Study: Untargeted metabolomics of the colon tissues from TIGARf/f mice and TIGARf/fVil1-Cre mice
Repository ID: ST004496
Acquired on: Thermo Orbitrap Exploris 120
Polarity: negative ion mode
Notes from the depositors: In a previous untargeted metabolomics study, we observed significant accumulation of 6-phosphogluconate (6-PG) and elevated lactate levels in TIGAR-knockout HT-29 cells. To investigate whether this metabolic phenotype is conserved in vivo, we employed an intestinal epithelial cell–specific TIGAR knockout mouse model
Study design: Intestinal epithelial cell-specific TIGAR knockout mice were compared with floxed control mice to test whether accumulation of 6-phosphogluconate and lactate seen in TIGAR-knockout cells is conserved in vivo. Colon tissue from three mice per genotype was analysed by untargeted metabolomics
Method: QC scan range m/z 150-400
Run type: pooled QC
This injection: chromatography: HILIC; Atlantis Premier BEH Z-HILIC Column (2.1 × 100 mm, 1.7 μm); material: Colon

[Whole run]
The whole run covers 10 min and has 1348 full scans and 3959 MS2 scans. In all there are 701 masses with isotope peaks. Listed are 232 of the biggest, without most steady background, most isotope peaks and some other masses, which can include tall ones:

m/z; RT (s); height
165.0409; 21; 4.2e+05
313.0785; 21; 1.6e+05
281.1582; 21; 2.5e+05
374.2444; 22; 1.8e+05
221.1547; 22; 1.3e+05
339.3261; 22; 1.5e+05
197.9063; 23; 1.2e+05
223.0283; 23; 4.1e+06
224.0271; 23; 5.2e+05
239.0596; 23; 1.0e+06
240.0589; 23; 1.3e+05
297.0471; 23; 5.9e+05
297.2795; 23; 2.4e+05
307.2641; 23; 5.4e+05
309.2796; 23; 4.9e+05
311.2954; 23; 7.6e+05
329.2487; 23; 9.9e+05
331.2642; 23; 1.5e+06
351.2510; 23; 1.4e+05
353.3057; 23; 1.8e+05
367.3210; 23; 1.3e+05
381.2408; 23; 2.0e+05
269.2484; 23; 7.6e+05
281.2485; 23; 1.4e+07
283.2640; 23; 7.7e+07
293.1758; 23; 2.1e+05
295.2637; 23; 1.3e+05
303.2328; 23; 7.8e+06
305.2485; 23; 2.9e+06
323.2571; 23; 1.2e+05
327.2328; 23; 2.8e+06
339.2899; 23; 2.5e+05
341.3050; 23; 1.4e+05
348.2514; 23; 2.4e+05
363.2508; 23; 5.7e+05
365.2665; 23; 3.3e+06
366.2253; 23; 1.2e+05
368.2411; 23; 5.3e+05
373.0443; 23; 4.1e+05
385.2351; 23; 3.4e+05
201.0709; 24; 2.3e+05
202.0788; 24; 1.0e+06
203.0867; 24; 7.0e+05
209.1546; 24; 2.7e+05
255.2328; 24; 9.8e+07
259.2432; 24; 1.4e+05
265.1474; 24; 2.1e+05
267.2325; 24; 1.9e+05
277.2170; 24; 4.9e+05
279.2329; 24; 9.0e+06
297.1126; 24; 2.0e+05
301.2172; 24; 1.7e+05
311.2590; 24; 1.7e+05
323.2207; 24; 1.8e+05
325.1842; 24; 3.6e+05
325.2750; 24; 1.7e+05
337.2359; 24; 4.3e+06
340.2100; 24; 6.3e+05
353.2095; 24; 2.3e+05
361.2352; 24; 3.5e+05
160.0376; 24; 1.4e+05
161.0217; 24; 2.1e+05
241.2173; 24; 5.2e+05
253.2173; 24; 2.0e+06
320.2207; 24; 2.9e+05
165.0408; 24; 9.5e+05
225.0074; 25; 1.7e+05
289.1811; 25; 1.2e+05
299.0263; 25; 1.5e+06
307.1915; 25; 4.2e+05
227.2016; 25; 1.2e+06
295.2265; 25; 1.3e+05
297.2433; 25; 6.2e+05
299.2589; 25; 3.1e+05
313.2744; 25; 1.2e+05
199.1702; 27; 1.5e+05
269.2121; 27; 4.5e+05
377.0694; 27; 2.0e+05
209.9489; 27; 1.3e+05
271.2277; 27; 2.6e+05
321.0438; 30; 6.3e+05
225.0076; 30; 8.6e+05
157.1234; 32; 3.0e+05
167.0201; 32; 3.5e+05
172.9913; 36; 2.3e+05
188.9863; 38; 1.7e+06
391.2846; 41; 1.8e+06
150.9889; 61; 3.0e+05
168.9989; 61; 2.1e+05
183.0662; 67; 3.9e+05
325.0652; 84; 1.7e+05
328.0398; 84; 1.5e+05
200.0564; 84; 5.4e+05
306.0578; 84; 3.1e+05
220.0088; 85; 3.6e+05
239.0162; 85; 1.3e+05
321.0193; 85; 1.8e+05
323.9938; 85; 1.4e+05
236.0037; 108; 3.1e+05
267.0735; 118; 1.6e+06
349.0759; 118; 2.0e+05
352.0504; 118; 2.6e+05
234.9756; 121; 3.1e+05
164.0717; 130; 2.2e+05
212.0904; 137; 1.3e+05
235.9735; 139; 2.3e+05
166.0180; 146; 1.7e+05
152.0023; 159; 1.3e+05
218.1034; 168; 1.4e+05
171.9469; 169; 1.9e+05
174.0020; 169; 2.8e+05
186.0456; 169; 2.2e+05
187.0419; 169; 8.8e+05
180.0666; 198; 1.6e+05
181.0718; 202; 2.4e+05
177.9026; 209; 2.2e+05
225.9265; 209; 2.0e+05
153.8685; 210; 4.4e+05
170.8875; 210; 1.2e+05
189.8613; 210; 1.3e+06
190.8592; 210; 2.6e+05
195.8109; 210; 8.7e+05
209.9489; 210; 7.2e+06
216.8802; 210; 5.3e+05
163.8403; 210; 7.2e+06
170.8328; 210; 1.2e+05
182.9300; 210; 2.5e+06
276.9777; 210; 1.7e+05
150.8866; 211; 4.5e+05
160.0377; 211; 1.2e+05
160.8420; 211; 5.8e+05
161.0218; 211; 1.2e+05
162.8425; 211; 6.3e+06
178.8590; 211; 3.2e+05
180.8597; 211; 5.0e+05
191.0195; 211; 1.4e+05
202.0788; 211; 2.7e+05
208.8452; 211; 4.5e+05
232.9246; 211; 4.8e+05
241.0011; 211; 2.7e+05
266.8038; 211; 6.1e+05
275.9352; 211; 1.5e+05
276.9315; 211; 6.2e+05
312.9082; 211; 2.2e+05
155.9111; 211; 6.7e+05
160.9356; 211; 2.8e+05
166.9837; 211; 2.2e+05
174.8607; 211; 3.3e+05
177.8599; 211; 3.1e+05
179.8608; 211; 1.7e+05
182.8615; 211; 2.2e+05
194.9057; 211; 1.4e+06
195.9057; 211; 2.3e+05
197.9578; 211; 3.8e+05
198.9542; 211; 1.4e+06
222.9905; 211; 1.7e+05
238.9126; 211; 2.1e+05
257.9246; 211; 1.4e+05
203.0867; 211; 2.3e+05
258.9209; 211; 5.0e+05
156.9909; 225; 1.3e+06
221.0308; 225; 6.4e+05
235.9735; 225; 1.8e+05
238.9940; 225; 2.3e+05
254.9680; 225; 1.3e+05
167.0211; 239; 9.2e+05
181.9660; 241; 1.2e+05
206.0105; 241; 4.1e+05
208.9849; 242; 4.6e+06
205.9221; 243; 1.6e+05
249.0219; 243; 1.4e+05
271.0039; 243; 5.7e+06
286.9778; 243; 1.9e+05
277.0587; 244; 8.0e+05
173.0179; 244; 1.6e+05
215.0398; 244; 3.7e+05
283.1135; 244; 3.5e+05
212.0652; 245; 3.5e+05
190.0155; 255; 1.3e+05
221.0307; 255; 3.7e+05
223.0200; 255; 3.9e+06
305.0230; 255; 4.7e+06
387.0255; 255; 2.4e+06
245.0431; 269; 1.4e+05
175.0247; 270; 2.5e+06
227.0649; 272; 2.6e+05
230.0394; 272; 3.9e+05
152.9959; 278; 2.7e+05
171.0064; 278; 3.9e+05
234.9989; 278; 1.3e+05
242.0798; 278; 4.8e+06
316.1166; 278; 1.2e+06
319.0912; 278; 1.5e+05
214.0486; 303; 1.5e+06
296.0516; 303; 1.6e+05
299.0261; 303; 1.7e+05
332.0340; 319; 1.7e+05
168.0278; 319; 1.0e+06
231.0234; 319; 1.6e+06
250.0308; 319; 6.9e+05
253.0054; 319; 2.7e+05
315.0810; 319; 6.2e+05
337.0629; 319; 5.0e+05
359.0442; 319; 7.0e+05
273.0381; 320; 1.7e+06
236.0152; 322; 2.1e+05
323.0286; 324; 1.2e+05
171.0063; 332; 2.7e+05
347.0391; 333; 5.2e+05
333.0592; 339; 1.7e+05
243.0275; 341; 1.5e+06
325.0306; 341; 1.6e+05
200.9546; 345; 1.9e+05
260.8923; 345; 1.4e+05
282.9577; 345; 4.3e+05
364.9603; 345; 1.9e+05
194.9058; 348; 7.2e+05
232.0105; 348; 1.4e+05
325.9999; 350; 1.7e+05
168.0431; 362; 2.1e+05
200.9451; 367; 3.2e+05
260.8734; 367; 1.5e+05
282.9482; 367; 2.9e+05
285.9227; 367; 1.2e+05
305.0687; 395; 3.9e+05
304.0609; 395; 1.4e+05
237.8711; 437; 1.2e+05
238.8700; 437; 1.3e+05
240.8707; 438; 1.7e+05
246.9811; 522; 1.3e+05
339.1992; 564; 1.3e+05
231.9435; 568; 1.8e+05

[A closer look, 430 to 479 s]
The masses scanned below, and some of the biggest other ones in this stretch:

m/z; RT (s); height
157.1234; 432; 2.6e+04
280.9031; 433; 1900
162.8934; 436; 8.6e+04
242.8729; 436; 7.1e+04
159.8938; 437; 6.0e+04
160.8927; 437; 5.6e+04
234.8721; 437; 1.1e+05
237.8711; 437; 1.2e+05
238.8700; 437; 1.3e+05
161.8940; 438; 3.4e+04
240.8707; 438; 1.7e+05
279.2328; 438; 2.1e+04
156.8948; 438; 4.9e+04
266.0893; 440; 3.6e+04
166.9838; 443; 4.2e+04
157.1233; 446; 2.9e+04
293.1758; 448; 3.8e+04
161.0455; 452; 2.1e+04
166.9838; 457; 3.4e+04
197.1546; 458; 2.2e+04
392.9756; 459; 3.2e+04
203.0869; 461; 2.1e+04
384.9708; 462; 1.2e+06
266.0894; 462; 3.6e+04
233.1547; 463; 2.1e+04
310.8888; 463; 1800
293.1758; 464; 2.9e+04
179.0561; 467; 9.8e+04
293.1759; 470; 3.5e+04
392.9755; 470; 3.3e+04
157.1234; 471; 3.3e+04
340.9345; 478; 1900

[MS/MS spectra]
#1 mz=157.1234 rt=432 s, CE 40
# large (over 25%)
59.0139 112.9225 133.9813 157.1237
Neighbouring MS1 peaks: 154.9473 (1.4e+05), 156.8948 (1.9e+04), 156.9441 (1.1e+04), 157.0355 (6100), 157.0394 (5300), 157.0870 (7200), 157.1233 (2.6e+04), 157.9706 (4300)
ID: Ion C9H17O2-, likely [M-H]- of C9H18O2; structure open. The spectrum may be mixed.
Annotated peaks: 59.0139: C2H3O2- (loss of C7H14) | 157.1237: C9H17O2- (precursor)
Candidates for C9H18O2 [M-H]-, with the chance of each: Heptyl acetate, CCCCCCCOC(C)=O (0.32) | other (0.68)

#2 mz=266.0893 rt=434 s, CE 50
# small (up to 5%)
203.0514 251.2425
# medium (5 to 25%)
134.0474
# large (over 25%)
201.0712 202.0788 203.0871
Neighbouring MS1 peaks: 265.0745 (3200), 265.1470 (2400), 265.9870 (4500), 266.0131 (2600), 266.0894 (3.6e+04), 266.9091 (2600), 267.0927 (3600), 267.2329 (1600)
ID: Tentative composition C10H12N5O4-. Some main peaks are unassigned, so the spectrum may be mixed.

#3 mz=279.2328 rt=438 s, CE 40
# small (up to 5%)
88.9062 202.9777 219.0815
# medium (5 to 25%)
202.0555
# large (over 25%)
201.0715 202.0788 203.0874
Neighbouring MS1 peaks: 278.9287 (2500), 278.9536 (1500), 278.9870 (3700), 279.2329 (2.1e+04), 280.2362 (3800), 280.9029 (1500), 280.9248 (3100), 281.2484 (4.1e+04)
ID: Tentative composition C18H31O2-. Some main peaks are unassigned, so the spectrum may be mixed.

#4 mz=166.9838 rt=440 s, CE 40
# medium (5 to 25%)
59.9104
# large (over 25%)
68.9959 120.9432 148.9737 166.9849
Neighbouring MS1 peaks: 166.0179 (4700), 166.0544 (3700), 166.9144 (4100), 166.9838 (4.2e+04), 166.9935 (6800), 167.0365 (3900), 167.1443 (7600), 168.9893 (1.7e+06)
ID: Likely inorganic or metal-containing ion.

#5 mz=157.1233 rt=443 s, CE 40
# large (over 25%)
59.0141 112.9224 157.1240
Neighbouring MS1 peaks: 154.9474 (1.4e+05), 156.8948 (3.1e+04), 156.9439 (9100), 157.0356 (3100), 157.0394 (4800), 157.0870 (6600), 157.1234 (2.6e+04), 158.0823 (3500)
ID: Ion C9H17O2-, likely [M-H]- of C9H18O2; structure open.
Annotated peaks: 59.0141: C2H3O2- (loss of C7H14) | 157.1240: C9H17O2- (precursor)
Candidates for C9H18O2 [M-H]-, with the chance of each: 3-ethyl-3,4-dimethylpentanoic acid, CCC(C)(CC(=O)O)C(C)C (0.04) | 3,5,5-trimethyl-hexanoic acid, CC(CC(=O)O)CC(C)(C)C (0.04) | Heptyl acetate, CCCCCCCOC(C)=O (0.04) | other (0.88)

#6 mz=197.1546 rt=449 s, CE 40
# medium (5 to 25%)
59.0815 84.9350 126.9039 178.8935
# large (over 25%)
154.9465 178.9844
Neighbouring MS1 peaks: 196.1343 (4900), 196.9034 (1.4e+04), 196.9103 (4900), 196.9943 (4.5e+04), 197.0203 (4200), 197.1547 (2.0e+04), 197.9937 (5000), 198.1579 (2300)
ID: Tentative composition C12H21O2-. Some main peaks are unassigned, so the spectrum may be mixed. The spectrum may be mixed.

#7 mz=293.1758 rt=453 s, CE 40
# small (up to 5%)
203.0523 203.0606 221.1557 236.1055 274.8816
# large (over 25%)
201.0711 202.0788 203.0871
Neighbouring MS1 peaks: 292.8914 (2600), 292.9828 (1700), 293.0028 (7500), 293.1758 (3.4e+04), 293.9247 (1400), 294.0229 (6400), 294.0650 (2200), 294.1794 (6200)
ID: Tentative composition C17H25O4-. Some main peaks are unassigned, so the spectrum may be mixed.

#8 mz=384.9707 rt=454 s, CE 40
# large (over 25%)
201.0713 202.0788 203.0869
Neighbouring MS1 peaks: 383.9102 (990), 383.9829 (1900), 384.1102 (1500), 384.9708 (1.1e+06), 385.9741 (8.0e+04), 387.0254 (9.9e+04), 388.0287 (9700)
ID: Tentative formulas, best first: C16H11Cl2O5S-, score 0.18.

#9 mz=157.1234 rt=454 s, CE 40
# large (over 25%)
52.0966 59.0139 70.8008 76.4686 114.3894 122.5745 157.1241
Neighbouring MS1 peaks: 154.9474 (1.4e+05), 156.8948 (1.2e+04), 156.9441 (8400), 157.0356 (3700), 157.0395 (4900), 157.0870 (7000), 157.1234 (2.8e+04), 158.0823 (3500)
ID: Ion formula C9H17O2-; adduct and structure open. A better scan would help confirm this. The spectrum may be mixed.

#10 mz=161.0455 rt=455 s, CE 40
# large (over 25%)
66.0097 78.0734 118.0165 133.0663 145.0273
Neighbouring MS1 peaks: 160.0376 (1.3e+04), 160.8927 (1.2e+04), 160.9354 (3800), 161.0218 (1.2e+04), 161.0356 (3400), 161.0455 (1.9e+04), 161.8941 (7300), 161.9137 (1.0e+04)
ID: Ion formula C6H9O5-; adduct and structure open. The spectrum may be mixed.

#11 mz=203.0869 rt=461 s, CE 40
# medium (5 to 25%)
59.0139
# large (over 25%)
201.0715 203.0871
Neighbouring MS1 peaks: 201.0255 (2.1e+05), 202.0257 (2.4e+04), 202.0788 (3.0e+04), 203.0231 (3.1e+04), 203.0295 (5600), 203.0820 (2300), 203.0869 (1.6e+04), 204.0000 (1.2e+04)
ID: Tentative composition C16H11-. The spectrum may be mixed.

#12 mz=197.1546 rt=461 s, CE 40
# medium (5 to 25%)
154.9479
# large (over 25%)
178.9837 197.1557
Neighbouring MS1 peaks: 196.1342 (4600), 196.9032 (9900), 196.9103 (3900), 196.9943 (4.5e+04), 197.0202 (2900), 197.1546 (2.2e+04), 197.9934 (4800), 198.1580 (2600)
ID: Tentative composition C12H21O2-. Some main peaks are unassigned, so the spectrum may be mixed. The spectrum may be mixed.

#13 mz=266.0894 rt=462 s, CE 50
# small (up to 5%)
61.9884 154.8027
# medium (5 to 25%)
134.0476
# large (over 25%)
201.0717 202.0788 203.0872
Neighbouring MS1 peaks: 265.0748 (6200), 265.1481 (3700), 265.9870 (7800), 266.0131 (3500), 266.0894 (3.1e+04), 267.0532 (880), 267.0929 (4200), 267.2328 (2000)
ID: Tentative composition C10H12N5O4-. Some main peaks are unassigned, so the spectrum may be mixed.

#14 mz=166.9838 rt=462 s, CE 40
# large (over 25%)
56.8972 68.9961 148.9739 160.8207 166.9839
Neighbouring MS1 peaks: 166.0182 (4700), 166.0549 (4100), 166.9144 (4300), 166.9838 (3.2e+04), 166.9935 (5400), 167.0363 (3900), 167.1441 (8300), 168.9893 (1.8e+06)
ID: Likely inorganic or metal-containing ion.

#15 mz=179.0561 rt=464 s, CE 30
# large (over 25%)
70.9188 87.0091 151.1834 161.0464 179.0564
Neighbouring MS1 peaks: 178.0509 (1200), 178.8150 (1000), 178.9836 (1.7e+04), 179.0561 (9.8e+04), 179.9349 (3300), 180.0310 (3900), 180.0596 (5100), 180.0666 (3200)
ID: Ion C6H11O6-, likely [M-H]- of C6H12O6; structure open.
Annotated peaks: 87.0091: C3H3O3- (loss of C3H8O3) | 161.0464: C6H9O5- (loss of H2O) | 179.0564: C6H11O6- (precursor)
Candidates for C6H12O6 [M-H]-, with the chance of each: myo-Inositol, OC1C(O)C(O)C(O)C(O)C1O (0.34) | other (0.66)

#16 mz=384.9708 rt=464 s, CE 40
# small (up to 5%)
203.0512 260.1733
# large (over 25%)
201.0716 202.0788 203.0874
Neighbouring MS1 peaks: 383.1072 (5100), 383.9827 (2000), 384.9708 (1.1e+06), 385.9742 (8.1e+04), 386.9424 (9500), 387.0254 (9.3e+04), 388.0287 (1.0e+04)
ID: Tentative formulas, best first: C16H11Cl2O5S-, score 0.19.

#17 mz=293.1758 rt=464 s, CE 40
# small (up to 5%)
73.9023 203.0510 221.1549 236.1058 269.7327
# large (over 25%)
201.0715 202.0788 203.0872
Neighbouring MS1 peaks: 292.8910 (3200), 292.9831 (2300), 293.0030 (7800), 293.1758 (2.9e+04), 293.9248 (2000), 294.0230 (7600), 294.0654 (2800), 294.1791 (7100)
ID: Tentative composition C17H25O4-. Some main peaks are unassigned, so the spectrum may be mixed.

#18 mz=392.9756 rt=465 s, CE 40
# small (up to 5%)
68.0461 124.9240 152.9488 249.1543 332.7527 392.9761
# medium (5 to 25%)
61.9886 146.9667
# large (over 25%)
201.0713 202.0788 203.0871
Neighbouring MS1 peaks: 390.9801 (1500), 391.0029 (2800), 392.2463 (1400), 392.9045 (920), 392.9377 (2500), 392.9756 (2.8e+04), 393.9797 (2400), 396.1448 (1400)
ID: Tentative formulas, best first: C18H11Cl2O4S-, score 0.14.

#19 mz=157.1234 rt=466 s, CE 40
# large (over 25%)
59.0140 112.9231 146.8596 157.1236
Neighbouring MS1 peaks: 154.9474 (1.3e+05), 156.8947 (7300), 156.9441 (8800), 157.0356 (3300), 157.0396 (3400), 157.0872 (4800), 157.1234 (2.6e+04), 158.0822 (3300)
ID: Ion C9H17O2-, likely [M-H]- of C9H18O2; structure open. The spectrum may be mixed.
Annotated peaks: 59.0140: C2H3O2- (loss of C7H14) | 157.1236: C9H17O2- (precursor)
Candidates for C9H18O2 [M-H]-, with the chance of each: Heptyl acetate, CCCCCCCOC(C)=O (0.32) | other (0.68)

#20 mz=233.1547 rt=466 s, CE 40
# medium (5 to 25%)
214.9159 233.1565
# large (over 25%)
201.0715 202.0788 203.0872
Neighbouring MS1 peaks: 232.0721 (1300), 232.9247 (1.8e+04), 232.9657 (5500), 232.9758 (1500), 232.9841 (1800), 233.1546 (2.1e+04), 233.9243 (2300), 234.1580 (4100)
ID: Tentative composition C15H21O2-. Some main peaks are unassigned, so the spectrum may be mixed. The spectrum may be mixed.

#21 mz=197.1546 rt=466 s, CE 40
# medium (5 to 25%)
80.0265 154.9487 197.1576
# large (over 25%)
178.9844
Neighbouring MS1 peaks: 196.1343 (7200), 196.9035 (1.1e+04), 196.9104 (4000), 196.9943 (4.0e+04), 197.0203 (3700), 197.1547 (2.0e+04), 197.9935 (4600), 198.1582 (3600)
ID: Tentative composition C12H21O2-. Some main peaks are unassigned, so the spectrum may be mixed. The spectrum may be mixed.

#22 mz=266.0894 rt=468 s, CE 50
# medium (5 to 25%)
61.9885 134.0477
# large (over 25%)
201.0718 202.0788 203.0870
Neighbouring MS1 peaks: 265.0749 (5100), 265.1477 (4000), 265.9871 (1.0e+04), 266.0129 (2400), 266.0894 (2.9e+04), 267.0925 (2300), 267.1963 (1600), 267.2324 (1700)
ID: Tentative composition C10H12N5O4-. Some main peaks are unassigned, so the spectrum may be mixed.

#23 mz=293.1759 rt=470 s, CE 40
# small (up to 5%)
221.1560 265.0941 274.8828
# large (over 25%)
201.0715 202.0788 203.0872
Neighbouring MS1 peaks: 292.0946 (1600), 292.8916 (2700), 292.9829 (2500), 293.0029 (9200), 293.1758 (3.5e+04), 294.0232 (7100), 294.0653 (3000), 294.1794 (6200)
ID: Tentative composition C17H25O4-. Some main peaks are unassigned, so the spectrum may be mixed.

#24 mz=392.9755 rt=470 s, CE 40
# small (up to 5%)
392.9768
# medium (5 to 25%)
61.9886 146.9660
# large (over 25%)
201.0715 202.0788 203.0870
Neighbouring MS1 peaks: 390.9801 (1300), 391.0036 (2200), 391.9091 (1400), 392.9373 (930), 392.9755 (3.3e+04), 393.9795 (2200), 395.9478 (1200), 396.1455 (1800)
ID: Tentative formulas, best first: C18H11Cl2O4S-, score 0.12.

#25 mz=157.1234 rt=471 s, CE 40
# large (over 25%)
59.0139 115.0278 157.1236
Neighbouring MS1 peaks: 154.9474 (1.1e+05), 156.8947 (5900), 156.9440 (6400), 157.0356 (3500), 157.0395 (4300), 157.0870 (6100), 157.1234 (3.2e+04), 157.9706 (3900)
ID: Ion formula C9H17O2-; adduct and structure open. A better scan would help confirm this. The spectrum may be mixed.

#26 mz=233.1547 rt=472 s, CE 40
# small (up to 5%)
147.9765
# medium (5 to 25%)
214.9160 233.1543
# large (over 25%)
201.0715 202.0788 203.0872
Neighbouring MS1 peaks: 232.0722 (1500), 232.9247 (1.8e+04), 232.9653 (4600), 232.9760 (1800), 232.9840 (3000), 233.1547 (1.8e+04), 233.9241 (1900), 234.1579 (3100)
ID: Tentative composition C15H21O2-. Some main peaks are unassigned, so the spectrum may be mixed. The spectrum may be mixed.

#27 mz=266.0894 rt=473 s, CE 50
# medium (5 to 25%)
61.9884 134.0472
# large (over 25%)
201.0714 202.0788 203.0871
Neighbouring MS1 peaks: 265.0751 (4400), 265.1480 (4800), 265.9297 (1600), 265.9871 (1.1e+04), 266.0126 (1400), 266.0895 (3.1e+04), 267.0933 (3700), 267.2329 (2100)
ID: Tentative composition C10H12N5O4-. Some main peaks are unassigned, so the spectrum may be mixed.

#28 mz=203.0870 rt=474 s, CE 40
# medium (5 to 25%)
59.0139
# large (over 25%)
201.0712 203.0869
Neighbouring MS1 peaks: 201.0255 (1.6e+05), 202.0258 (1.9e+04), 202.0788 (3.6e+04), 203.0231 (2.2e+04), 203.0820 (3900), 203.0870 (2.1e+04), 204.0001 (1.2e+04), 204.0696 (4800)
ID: Tentative composition C16H11-. May be an in-source fragment. The spectrum may be mixed.

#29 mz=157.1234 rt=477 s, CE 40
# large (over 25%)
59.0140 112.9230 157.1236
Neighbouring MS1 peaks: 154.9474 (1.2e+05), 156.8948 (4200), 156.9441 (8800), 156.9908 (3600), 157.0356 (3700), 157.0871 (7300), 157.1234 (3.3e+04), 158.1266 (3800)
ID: Ion C9H17O2-, likely [M-H]- of C9H18O2; structure open. The spectrum may be mixed.

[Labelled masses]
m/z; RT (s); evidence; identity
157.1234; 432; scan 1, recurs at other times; probably C9H18O2 [M-H]- (the spectrum may be mixed) (perhaps background, or a peak's tail)
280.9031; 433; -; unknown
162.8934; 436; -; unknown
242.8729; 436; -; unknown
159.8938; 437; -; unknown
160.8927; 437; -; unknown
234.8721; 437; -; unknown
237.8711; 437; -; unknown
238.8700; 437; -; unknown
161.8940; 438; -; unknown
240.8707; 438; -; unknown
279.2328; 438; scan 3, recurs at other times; tentatively C18H31O2- (the spectrum may be mixed) (perhaps background, or a peak's tail)
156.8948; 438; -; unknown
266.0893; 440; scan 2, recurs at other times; tentatively C10H12N5O4- (the spectrum may be mixed) (perhaps background, or a peak's tail)
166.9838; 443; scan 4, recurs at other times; probably an inorganic or metal-containing ion (perhaps background, or a peak's tail)
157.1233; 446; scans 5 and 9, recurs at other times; probably C9H18O2 [M-H]- (perhaps background, or a peak's tail)
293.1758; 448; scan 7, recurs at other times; tentatively C17H25O4- (the spectrum may be mixed) (perhaps background, or a peak's tail)
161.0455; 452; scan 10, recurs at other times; probably C6H9O5- (the spectrum may be mixed) (perhaps background, or a peak's tail)
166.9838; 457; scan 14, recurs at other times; probably an inorganic or metal-containing ion (perhaps background, or a peak's tail)
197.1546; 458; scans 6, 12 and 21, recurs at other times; tentatively C12H21O2- (the spectrum may be mixed) (perhaps background, or a peak's tail)
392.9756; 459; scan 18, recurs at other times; unknown (perhaps background, or a peak's tail)
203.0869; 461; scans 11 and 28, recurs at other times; tentatively C16H11- (the spectrum may be mixed) (perhaps background, or a peak's tail)
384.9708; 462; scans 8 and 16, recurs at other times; unknown (perhaps background, or a peak's tail)
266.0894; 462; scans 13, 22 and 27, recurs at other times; tentatively C10H12N5O4- (the spectrum may be mixed) (perhaps background, or a peak's tail)
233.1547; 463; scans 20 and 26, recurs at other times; tentatively C15H21O2- (the spectrum may be mixed) (perhaps background, or a peak's tail)
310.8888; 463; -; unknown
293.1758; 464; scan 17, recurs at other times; tentatively C17H25O4- (the spectrum may be mixed) (perhaps background, or a peak's tail)
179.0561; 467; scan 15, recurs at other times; probably C6H12O6 [M-H]- (perhaps background, or a peak's tail)
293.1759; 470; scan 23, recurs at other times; tentatively C17H25O4- (the spectrum may be mixed) (perhaps background, or a peak's tail)
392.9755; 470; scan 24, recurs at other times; unknown (perhaps background, or a peak's tail)
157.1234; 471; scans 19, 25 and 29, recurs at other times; probably C9H18O2 [M-H]- (the spectrum may be mixed) (perhaps background, or a peak's tail)
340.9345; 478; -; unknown